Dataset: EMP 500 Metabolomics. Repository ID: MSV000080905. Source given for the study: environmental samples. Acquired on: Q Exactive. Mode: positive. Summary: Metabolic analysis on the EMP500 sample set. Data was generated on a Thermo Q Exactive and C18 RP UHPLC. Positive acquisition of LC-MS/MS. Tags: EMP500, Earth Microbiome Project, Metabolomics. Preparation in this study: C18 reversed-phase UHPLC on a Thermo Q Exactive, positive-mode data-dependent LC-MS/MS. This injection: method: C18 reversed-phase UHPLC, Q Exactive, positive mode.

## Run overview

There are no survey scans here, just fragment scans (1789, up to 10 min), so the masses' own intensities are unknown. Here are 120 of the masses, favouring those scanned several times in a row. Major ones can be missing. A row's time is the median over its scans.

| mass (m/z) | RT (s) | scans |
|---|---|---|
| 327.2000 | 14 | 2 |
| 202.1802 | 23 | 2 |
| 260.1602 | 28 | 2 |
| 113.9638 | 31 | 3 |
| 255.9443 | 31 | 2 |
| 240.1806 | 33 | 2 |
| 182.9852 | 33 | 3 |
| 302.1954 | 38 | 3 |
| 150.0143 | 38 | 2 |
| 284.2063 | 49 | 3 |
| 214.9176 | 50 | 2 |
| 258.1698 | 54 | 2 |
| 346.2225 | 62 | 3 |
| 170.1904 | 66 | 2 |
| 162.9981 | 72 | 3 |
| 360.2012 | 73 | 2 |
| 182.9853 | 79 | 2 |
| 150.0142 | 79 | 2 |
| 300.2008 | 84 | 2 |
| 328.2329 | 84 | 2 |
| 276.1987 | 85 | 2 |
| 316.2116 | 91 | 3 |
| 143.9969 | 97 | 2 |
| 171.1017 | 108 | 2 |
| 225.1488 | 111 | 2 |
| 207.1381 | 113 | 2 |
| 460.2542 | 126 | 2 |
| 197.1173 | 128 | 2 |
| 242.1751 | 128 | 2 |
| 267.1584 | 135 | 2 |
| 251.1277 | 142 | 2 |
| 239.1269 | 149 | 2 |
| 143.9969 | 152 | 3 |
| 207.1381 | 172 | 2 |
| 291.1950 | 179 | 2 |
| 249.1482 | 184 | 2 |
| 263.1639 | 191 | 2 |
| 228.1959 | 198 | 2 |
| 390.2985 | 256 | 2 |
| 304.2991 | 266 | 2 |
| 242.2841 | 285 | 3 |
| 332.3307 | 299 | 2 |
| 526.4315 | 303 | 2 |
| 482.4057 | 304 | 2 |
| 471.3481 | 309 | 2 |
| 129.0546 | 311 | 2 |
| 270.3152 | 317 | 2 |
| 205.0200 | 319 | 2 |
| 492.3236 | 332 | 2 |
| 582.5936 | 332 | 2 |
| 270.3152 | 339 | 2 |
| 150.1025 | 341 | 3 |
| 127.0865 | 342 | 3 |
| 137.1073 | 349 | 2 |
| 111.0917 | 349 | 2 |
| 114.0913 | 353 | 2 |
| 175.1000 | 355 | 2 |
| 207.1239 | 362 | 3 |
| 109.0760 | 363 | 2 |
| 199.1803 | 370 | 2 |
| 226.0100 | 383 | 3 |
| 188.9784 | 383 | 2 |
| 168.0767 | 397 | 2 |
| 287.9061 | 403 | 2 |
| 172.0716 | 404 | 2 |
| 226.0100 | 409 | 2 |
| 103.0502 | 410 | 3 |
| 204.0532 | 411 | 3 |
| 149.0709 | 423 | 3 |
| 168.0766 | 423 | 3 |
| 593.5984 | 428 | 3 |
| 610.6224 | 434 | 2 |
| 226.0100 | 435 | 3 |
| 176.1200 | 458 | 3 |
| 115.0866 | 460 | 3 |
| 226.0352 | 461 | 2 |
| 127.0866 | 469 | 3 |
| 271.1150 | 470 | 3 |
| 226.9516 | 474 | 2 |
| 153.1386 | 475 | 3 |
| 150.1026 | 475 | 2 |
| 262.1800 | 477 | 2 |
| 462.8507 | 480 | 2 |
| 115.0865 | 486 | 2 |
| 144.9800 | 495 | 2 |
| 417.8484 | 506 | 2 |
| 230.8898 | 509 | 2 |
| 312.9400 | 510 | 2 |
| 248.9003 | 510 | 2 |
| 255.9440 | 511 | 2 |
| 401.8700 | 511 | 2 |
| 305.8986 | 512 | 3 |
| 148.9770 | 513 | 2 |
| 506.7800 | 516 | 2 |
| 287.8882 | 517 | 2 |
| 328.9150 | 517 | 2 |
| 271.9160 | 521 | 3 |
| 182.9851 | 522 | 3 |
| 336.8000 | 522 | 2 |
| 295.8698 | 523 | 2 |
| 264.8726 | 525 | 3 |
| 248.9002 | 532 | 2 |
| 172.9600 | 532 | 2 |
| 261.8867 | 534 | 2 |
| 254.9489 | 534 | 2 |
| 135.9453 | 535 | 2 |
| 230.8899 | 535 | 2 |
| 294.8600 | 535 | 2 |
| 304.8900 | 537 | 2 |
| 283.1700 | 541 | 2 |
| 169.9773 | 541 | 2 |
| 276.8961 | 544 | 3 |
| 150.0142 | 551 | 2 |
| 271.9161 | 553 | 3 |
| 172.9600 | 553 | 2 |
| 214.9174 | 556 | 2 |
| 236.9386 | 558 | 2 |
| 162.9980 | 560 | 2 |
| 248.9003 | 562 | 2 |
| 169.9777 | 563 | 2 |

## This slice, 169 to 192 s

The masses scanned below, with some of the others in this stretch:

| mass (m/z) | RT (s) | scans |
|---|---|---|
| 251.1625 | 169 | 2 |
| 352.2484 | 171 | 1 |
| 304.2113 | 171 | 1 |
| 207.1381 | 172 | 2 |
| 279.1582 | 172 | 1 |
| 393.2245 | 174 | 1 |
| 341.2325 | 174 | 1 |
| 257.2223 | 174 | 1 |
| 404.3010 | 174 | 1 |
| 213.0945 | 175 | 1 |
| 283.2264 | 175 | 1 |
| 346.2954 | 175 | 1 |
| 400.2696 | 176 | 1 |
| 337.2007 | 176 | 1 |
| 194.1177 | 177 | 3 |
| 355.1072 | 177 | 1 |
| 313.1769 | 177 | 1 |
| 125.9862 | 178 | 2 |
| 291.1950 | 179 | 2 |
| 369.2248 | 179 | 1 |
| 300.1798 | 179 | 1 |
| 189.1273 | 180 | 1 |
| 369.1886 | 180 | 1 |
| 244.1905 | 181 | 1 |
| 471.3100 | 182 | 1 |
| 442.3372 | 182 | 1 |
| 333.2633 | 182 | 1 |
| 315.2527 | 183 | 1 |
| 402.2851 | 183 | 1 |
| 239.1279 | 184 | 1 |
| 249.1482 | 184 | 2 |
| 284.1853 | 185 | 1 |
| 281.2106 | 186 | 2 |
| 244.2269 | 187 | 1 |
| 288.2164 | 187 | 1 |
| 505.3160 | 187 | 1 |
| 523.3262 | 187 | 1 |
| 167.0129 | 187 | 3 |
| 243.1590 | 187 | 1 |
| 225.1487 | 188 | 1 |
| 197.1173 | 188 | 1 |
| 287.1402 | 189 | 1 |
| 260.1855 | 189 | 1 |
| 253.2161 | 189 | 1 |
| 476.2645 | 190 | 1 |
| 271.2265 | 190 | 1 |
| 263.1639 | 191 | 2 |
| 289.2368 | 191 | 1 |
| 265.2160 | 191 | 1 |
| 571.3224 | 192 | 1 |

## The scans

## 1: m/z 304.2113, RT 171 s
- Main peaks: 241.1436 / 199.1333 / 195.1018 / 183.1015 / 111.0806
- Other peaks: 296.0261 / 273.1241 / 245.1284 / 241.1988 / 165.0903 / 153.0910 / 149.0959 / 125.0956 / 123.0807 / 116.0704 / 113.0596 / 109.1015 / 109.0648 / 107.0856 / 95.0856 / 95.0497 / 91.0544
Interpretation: Likely formula C15H26O5 ([M+NH4]+, ion C15H30NO5+). A better scan would help confirm this.
Fragment ions: m/z 241.1436 C13H21O4+ | m/z 199.1333 C11H19O3+ | m/z 165.0903 C10H13O2+ | m/z 153.0910 C9H13O2+ | m/z 149.0959 C10H13O+ | m/z 125.0956 C8H13O+ | m/z 123.0807 C8H11O+ | m/z 113.0596 C6H9O2+ | m/z 111.0806 C7H11O+ | m/z 109.1015 C8H13+ | m/z 109.0648 C7H9O+ | m/z 107.0856 C8H11+ | m/z 95.0856 C7H11+ | m/z 95.0497 C6H7O+ | m/z 91.0544 C7H7+

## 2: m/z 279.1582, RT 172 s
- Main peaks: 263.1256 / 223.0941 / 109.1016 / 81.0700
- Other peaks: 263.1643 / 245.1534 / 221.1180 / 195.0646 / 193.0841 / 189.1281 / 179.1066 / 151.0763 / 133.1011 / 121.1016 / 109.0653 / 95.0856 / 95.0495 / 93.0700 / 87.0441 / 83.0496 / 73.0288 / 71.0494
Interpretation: Tentative composition C16H23O4+. A better scan would help confirm this.

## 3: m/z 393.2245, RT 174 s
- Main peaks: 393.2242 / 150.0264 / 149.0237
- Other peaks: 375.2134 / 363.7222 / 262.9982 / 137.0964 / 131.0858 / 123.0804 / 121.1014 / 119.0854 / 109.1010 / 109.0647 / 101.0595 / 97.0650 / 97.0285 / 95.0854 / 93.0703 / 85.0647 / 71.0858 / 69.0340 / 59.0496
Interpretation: Tentative composition C20H34NaO6+.
Fragment ions: m/z 393.2242 C20H34NaO6+ (precursor) | m/z 375.2134 C20H32NaO5+ loss of H2O | m/z 149.0237 C8H5O3+ | m/z 137.0964 C9H13O+ | m/z 131.0858 C10H11+ | m/z 123.0804 C8H11O+ | m/z 121.1014 C9H13+ | m/z 119.0854 C9H11+ | m/z 109.1010 C8H13+ | m/z 109.0647 C7H9O+ | m/z 101.0595 C5H9O2+ | m/z 97.0650 C6H9O+ | m/z 97.0285 C5H5O2+ | m/z 95.0854 C7H11+ | m/z 93.0703 C7H9+ | m/z 85.0647 C5H9O+ | m/z 71.0858 C5H11+ | m/z 69.0340 C4H5O+ | m/z 59.0496 C3H7O+
Chance of each structure for C20H34O6 [M+Na]+: TXB2, CCCCCC(O)C=CC1OC(O)CC(O)C1CC=CCCCC(=O)O, p=39% | prostaglandin G1, CCCCCC(C=CC1C2CC(OO2)C1CCCCCCC(=O)O)OO, p=10% | not listed, p=51%

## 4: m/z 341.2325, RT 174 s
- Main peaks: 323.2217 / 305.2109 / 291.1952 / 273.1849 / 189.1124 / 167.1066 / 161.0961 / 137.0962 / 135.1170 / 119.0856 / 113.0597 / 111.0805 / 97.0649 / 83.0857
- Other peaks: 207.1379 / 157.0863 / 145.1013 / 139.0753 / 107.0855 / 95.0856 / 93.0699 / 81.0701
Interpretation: A weak lead: FA 19:3;O3, C19H32O5, [M+H]+.
Fragment ions: m/z 323.2217 C19H31O4+ loss of H2O | m/z 305.2109 C19H29O3+ loss of 2 H2O | m/z 291.1952 C18H27O3+ | m/z 273.1849 C18H25O2+ | m/z 207.1379 C13H19O2+ | m/z 189.1124 C9H17O4+ | m/z 167.1066 C10H15O2+ | m/z 161.0961 C11H13O+ | m/z 157.0863 C8H13O3+ | m/z 145.1013 C11H13+ | m/z 139.0753 C8H11O2+ | m/z 137.0962 C9H13O+ | m/z 135.1170 C10H15+ | m/z 119.0856 C9H11+ | m/z 113.0597 C6H9O2+ | m/z 111.0805 C7H11O+ | m/z 107.0855 C8H11+ | m/z 97.0649 C6H9O+ | m/z 95.0856 C7H11+ | m/z 93.0699 C7H9+ | m/z 83.0857 C6H11+ | m/z 81.0701 C6H9+

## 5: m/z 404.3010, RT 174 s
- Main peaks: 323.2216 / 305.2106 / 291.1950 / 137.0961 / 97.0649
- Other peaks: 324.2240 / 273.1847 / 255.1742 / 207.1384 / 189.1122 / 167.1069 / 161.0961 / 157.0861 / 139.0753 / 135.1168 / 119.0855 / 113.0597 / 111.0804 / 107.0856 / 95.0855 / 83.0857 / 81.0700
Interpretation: Likely formula C21H38O6 ([M+NH4]+, ion C21H42NO6+).
Fragment ions: m/z 323.2216 C19H31O4+ | m/z 305.2106 C19H29O3+ | m/z 291.1950 C18H27O3+ | m/z 273.1847 C18H25O2+ | m/z 207.1384 C13H19O2+ | m/z 189.1122 C9H17O4+ | m/z 167.1069 C10H15O2+ | m/z 161.0961 C11H13O+ | m/z 157.0861 C8H13O3+ | m/z 139.0753 C8H11O2+ | m/z 137.0961 C9H13O+ | m/z 135.1168 C10H15+ | m/z 119.0855 C9H11+ | m/z 113.0597 C6H9O2+ | m/z 111.0804 C7H11O+ | m/z 107.0856 C8H11+ | m/z 97.0649 C6H9O+ | m/z 95.0855 C7H11+ | m/z 83.0857 C6H11+ | m/z 81.0700 C6H9+

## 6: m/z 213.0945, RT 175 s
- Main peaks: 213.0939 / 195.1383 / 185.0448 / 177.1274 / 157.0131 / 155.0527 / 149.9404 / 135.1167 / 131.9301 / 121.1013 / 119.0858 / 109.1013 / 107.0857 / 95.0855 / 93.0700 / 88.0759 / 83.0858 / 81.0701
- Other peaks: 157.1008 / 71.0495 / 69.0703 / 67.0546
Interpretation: Tentative composition C11H17O2S+. A better scan would help confirm this.
Fragment ions: m/z 213.0939 C11H17O2S+ (precursor) | m/z 155.0527 C8H11OS+ loss of C3H6O | m/z 135.1167 C10H15+ loss of CH2O2S | m/z 121.1013 C9H13+ loss of C2H4O2S | m/z 119.0858 C9H11+ loss of C2H6O2S | m/z 109.1013 C8H13+ | m/z 107.0857 C8H11+ | m/z 95.0855 C7H11+ | m/z 93.0700 C7H9+ | m/z 83.0858 C6H11+ | m/z 81.0701 C6H9+ | m/z 71.0495 C4H7O+ | m/z 69.0703 C5H9+ | m/z 67.0546 C5H7+

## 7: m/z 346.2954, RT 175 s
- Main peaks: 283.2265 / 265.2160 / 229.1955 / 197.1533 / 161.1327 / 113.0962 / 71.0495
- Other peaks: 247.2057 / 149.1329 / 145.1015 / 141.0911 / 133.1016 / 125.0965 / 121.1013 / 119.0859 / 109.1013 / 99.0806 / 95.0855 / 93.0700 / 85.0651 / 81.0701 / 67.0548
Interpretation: Likely formula C19H36O4 ([M+NH4]+, ion C19H40NO4+).
Fragment ions: m/z 283.2265 C17H31O3+ | m/z 265.2160 C17H29O2+ | m/z 247.2057 C17H27O+ | m/z 229.1955 C17H25+ | m/z 161.1327 C12H17+ | m/z 149.1329 C11H17+ | m/z 145.1015 C11H13+ | m/z 141.0911 C8H13O2+ | m/z 133.1016 C10H13+ | m/z 125.0965 C8H13O+ | m/z 121.1013 C9H13+ | m/z 119.0859 C9H11+ | m/z 113.0962 C7H13O+ | m/z 109.1013 C8H13+ | m/z 99.0806 C6H11O+ | m/z 95.0855 C7H11+ | m/z 93.0700 C7H9+ | m/z 85.0651 C5H9O+ | m/z 81.0701 C6H9+ | m/z 71.0495 C4H7O+ | m/z 67.0548 C5H7+

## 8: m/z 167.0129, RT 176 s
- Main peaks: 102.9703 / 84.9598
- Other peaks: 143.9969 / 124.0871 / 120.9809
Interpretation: Likely inorganic or metal-containing ion.

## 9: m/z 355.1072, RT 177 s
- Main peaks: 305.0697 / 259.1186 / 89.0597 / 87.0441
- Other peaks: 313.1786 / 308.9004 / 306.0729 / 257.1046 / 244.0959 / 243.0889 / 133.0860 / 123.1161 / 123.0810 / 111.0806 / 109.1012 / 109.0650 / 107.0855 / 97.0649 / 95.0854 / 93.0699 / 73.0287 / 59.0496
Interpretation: Likely formula C14H18N4O5S ([M+H]+, ion C14H19N4O5S+). A better scan would help confirm this.
Fragment ions: m/z 305.0697 C13H13N4O3S+ | m/z 259.1186 C13H15N4O2+ loss of CH4O3S | m/z 257.1046 C13H13N4O2+ | m/z 244.0959 C12H12N4O2+• | m/z 133.0860 C6H13O3+ | m/z 123.1161 C9H15+ | m/z 123.0810 C8H11O+ | m/z 111.0806 C7H11O+ | m/z 109.1012 C8H13+ | m/z 109.0650 C7H9O+ | m/z 107.0855 C8H11+ | m/z 97.0649 C6H9O+ | m/z 95.0854 C7H11+ | m/z 93.0699 C7H9+ | m/z 89.0597 C4H9O2+ | m/z 87.0441 C4H7O2+ | m/z 73.0287 C3H5O2+ | m/z 59.0496 C3H7O+

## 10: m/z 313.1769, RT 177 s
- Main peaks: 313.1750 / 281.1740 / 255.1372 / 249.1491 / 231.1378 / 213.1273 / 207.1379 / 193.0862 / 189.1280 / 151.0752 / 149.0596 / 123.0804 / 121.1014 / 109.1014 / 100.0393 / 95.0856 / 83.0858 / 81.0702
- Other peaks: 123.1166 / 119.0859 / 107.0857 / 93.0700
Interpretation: Low-mass fragments fit 123.1166 C9H15+, 123.0804 C8H11O+, 121.1014 C9H13+, 119.0859 C9H11+, 109.1014 C8H13+, 107.0857 C8H11+, 100.0393 C4H6NO2+, 95.0856 C7H11+, 93.0700 C7H9+, 83.0858 C6H11+, 81.0702 C6H9+. No formula scored well. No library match.

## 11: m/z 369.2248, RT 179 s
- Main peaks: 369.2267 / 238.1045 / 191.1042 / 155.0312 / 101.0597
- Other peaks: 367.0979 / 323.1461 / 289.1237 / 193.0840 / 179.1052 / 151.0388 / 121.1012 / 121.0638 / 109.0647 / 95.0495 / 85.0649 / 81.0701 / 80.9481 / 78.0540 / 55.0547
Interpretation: Ion formula C18H34NaO6+; adduct and structure open. Another ion of the same compound would help confirm this.
Fragment ions: m/z 369.2267 C18H34NaO6+ (precursor) | m/z 193.0840 C9H14NaO3+ | m/z 191.1042 C10H16NaO2+ | m/z 179.1052 C9H16NaO2+ | m/z 155.0312 C5H8NaO4+ | m/z 151.0388 C8H7O3+ | m/z 121.1012 C9H13+ | m/z 109.0647 C7H9O+ | m/z 101.0597 C5H9O2+ | m/z 95.0495 C6H7O+ | m/z 85.0649 C5H9O+ | m/z 81.0701 C6H9+ | m/z 55.0547 C4H7+

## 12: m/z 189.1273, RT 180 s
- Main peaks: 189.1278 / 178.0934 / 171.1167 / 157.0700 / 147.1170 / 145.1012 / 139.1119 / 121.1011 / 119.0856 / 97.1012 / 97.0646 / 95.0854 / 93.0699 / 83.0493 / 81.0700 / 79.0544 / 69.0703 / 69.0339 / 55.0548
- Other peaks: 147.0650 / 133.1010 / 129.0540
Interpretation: Ion formula C13H17O+; adduct and structure open.
Fragment ions: m/z 189.1278 C13H17O+ (precursor) | m/z 171.1167 C13H15+ loss of H2O | m/z 147.1170 C11H15+ loss of C2H2O | m/z 145.1012 C11H13+ loss of C2H4O | m/z 139.1119 C9H15O+ loss of C4H2 | m/z 133.1010 C10H13+ loss of C3H4O | m/z 121.1011 C9H13+ loss of C4H4O | m/z 119.0856 C9H11+ loss of C4H6O | m/z 97.1012 C7H13+ loss of C6H4O | m/z 97.0646 C6H9O+ loss of C7H8 | m/z 95.0854 C7H11+ loss of C6H6O | m/z 93.0699 C7H9+ loss of C6H8O | m/z 83.0493 C5H7O+ | m/z 81.0700 C6H9+ | m/z 79.0544 C6H7+ | m/z 69.0703 C5H9+ | m/z 69.0339 C4H5O+ | m/z 55.0548 C4H7+

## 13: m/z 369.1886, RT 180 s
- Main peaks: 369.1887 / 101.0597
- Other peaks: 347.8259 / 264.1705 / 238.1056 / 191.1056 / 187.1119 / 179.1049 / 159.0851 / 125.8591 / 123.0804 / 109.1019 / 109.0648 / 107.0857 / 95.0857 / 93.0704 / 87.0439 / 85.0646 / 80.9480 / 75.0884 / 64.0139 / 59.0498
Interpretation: Low-mass fragments fit 123.0804 C8H11O+, 109.1019 C8H13+, 109.0648 C7H9O+, 107.0857 C8H11+, 101.0597 C5H9O2+, 95.0857 C7H11+, 93.0704 C7H9+, 87.0439 C4H7O2+, 59.0498 C3H7O+. Formula candidates: C17H30NaO7+, score 0.12. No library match.

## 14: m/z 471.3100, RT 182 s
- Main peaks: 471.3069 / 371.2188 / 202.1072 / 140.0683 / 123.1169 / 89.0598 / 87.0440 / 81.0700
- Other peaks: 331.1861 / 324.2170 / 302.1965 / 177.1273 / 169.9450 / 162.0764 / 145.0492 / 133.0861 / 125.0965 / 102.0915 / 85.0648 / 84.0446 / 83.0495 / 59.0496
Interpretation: Low-mass fragments fit 162.0764 C6H12NO4+, 133.0861 C6H13O3+, 125.0965 C8H13O+, 123.1169 C9H15+, 102.0915 C5H12NO+, 89.0598 C4H9O2+, 87.0440 C4H7O2+, 85.0648 C5H9O+, 84.0446 C4H6NO+, 83.0495 C5H7O+, 81.0700 C6H9+, 59.0496 C3H7O+. Commonly read as 89.0598 (polyethylene glycol unit), though other structures fit. No formula scored well. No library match.

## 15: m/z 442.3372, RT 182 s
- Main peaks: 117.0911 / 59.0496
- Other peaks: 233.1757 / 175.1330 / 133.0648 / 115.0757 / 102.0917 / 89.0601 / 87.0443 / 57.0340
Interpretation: Likely PPG (7), CC(O)COC(C)COC(C)COC(C)COC(C)COC(C)COC(C)CO (C21H44O8, [M+NH4]+). Likely class: Organooxygen compounds.
Fragment ions: m/z 233.1757 C12H25O4+ | m/z 175.1330 C9H19O3+ | m/z 133.0648 C9H9O+ | m/z 117.0911 C6H13O2+ | m/z 115.0757 C6H11O2+ | m/z 89.0601 C4H9O2+ | m/z 87.0443 C4H7O2+ | m/z 59.0496 C3H7O+ | m/z 57.0340 C3H5O+
Chance of each structure for C21H44O8 [M+NH4]+: PPG (7), CC(O)COC(C)COC(C)COC(C)COC(C)COC(C)COC(C)CO, p=83% | CC(O)COCC(C)OCC(C)OCC(C)OCC(C)OCC(C)OCC(C)O, p=3% | not listed, p=14%

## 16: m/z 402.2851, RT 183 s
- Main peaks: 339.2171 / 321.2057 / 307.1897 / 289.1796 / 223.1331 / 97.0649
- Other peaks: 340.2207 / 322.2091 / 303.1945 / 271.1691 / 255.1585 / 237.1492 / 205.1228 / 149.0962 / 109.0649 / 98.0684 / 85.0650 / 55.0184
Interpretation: Likely formula C21H36O6 ([M+NH4]+, ion C21H40NO6+).
Fragment ions: m/z 339.2171 C19H31O5+ | m/z 321.2057 C19H29O4+ | m/z 307.1897 C18H27O4+ | m/z 303.1945 C19H27O3+ | m/z 289.1796 C18H25O3+ | m/z 271.1691 C18H23O2+ | m/z 255.1585 C14H23O4+ | m/z 205.1228 C13H17O2+ | m/z 149.0962 C10H13O+ | m/z 109.0649 C7H9O+ | m/z 97.0649 C6H9O+ | m/z 85.0650 C5H9O+ | m/z 55.0184 C3H3O+

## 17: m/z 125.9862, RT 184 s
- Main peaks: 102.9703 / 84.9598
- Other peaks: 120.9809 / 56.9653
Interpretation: Probably not a sample metabolite as such: calcium adduct ion, CaC3H4NO2+.

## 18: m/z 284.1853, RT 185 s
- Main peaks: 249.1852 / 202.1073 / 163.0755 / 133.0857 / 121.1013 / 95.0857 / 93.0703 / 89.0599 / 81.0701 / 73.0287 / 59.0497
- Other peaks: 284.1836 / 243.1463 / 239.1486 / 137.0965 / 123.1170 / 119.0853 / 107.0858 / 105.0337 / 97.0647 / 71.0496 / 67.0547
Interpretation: Ion formula C15H26NO4+; adduct and structure open. A better scan would help confirm this.
Fragment ions: m/z 284.1836 C15H26NO4+ (precursor) | m/z 202.1073 C9H16NO4+ loss of C6H10 | m/z 137.0965 C9H13O+ | m/z 123.1170 C9H15+ | m/z 121.1013 C9H13+ | m/z 119.0853 C9H11+ | m/z 107.0858 C8H11+ | m/z 105.0337 C7H5O+ | m/z 97.0647 C6H9O+ | m/z 95.0857 C7H11+ | m/z 93.0703 C7H9+ | m/z 81.0701 C6H9+ | m/z 73.0287 C3H5O2+ | m/z 71.0496 C4H7O+ | m/z 67.0547 C5H7+ | m/z 59.0497 C3H7O+

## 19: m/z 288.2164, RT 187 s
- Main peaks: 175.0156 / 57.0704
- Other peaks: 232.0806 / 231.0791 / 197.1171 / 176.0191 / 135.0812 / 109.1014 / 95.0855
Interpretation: Tentative composition C15H30NO4+. A better scan would help confirm this. Much of the strong signal is not assigned to this ion.

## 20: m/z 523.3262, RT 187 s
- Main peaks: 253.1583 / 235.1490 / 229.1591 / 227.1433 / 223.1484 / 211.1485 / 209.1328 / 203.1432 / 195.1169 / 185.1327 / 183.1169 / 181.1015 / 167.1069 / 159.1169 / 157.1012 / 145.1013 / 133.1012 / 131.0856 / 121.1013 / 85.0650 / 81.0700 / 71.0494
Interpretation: Tentative composition C29H47O8+.
Fragment ions: m/z 253.1583 C18H21O+ | m/z 235.1490 C18H19+ | m/z 229.1591 C16H21O+ | m/z 227.1433 C16H19O+ | m/z 223.1484 C17H19+ | m/z 211.1485 C16H19+ | m/z 209.1328 C16H17+ | m/z 203.1432 C14H19O+ | m/z 195.1169 C15H15+ | m/z 185.1327 C14H17+ | m/z 183.1169 C14H15+ | m/z 181.1015 C14H13+ | m/z 167.1069 C10H15O2+ | m/z 159.1169 C12H15+ | m/z 157.1012 C12H13+ | m/z 145.1013 C11H13+ | m/z 133.1012 C10H13+ | m/z 131.0856 C10H11+ | m/z 121.1013 C9H13+ | m/z 85.0650 C5H9O+ | m/z 81.0700 C6H9+ | m/z 71.0494 C4H7O+

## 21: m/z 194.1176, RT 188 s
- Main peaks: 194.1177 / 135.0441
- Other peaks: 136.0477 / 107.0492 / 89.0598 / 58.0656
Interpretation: Likely formula C11H16NO2 ([M]+, ion C11H16NO2+).
Fragment ions: m/z 194.1177 C11H16NO2+ (precursor) | m/z 135.0441 C8H7O2+ loss of C3H9N | m/z 107.0492 C7H7O+ loss of C4H9NO | m/z 58.0656 C3H8N+
Chance of each structure for C11H16NO2 [M]+: (4-carboxyphenyl)methyl-trimethylazanium, C[N+](C)(C)Cc1ccc(C(=O)O)cc1, p=57% | (3-carboxyphenyl)methyl-trimethylazanium, C[N+](C)(C)Cc1cccc(C(=O)O)c1, p=6% | not listed, p=37%

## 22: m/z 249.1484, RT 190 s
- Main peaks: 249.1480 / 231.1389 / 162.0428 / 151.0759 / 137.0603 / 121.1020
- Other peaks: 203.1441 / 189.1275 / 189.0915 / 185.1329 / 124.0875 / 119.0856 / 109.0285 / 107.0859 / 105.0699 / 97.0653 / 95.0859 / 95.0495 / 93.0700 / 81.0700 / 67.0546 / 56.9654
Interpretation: Likely formula C15H20O3 ([M+H]+, ion C15H21O3+).
Fragment ions: m/z 249.1480 C15H21O3+ (precursor) | m/z 231.1389 C15H19O2+ loss of H2O | m/z 203.1441 C14H19O+ loss of CH2O2 | m/z 189.1275 C13H17O+ loss of C2H4O2 | m/z 189.0915 C12H13O2+ loss of C3H8O | m/z 185.1329 C14H17+ loss of CH2O2 + H2O | m/z 151.0759 C9H11O2+ loss of C6H10O | m/z 137.0603 C8H9O2+ | m/z 121.1020 C9H13+ | m/z 119.0856 C9H11+ | m/z 109.0285 C6H5O2+ | m/z 107.0859 C8H11+ | m/z 105.0699 C8H9+ | m/z 97.0653 C6H9O+ | m/z 95.0859 C7H11+ | m/z 95.0495 C6H7O+ | m/z 93.0700 C7H9+ | m/z 81.0700 C6H9+ | m/z 67.0546 C5H7+
Chance of each structure for C15H20O3 [M+H]+: Atractylenolide III, C=C1CCCC2(C)CC3(O)OC(=O)C(C)=C3CC12, p=17% | not listed, p=83%

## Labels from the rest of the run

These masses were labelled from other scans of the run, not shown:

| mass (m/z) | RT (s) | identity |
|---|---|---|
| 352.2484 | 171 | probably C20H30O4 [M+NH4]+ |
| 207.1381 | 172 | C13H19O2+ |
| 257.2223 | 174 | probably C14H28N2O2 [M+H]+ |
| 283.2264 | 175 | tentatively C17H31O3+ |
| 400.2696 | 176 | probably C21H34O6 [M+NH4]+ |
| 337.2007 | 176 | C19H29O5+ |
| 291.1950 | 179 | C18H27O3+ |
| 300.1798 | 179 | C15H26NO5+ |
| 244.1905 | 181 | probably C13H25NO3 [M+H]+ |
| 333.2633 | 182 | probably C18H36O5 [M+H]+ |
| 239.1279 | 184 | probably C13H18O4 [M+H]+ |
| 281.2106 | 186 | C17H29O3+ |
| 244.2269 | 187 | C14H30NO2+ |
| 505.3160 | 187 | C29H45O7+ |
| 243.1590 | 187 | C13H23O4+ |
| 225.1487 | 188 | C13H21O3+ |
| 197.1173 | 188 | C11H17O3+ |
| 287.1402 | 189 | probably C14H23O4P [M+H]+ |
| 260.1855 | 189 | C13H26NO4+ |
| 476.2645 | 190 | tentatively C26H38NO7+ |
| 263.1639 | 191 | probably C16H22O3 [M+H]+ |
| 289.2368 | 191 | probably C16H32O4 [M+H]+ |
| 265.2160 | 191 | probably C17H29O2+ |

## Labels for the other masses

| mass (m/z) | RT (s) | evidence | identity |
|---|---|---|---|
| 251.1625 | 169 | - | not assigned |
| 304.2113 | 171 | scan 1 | probably C15H26O5 [M+NH4]+ |
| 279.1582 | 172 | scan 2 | tentatively C16H23O4+ |
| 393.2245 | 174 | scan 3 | tentatively C20H34NaO6+ |
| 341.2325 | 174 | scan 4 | tentatively FA 19:3;O3, C19H32O5 [M+H]+ |
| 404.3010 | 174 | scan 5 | probably C21H38O6 [M+NH4]+ |
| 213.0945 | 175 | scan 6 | tentatively C11H17O2S+ |
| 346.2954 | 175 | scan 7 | probably C19H36O4 [M+NH4]+ |
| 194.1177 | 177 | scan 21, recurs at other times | probably C11H16NO2 [M]+ (perhaps background, or a peak's tail) |
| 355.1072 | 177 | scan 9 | probably C14H18N4O5S [M+H]+ |
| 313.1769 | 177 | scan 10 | not assigned |
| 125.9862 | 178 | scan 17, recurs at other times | probably a calcium adduct ion (perhaps background, or a peak's tail) |
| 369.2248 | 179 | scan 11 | probably C18H34NaO6+ |
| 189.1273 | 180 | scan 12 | C13H17O+ |
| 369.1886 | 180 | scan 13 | not assigned |
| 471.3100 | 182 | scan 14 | not assigned |
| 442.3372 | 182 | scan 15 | likely PPG (7), C21H44O8 [M+NH4]+, usually a lab contaminant |
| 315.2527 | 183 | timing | probably [M+H-H2O]+ of the molecule that gives 333.2633 (C18H36O5) |
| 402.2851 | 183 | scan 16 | probably C21H36O6 [M+NH4]+ |
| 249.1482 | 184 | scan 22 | probably C15H20O3 [M+H]+ |
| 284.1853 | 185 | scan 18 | probably C15H26NO4+ |
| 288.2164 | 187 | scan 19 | tentatively C15H30NO4+ (the spectrum may be mixed) |
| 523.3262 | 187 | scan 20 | tentatively C29H47O8+ |
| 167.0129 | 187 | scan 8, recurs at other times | probably an inorganic or metal-containing ion (perhaps background, or a peak's tail) |
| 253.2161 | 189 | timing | probably [M+H-2H2O]+ of the molecule that gives 289.2368 (C16H32O4) |
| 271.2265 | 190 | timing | probably [M+H-H2O]+ of the molecule that gives 289.2368 (C16H32O4) |
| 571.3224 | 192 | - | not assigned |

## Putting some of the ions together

- At 182 s, 2 masses probably come from one molecule, C18H36O5: 333.2633 [M+H]+ and 315.2527 [M+H-H2O]+.
- At 191 s, 3 masses probably come from one molecule, C16H32O4: 289.2368 [M+H]+, 271.2265 [M+H-H2O]+ and 253.2161 [M+H-2H2O]+.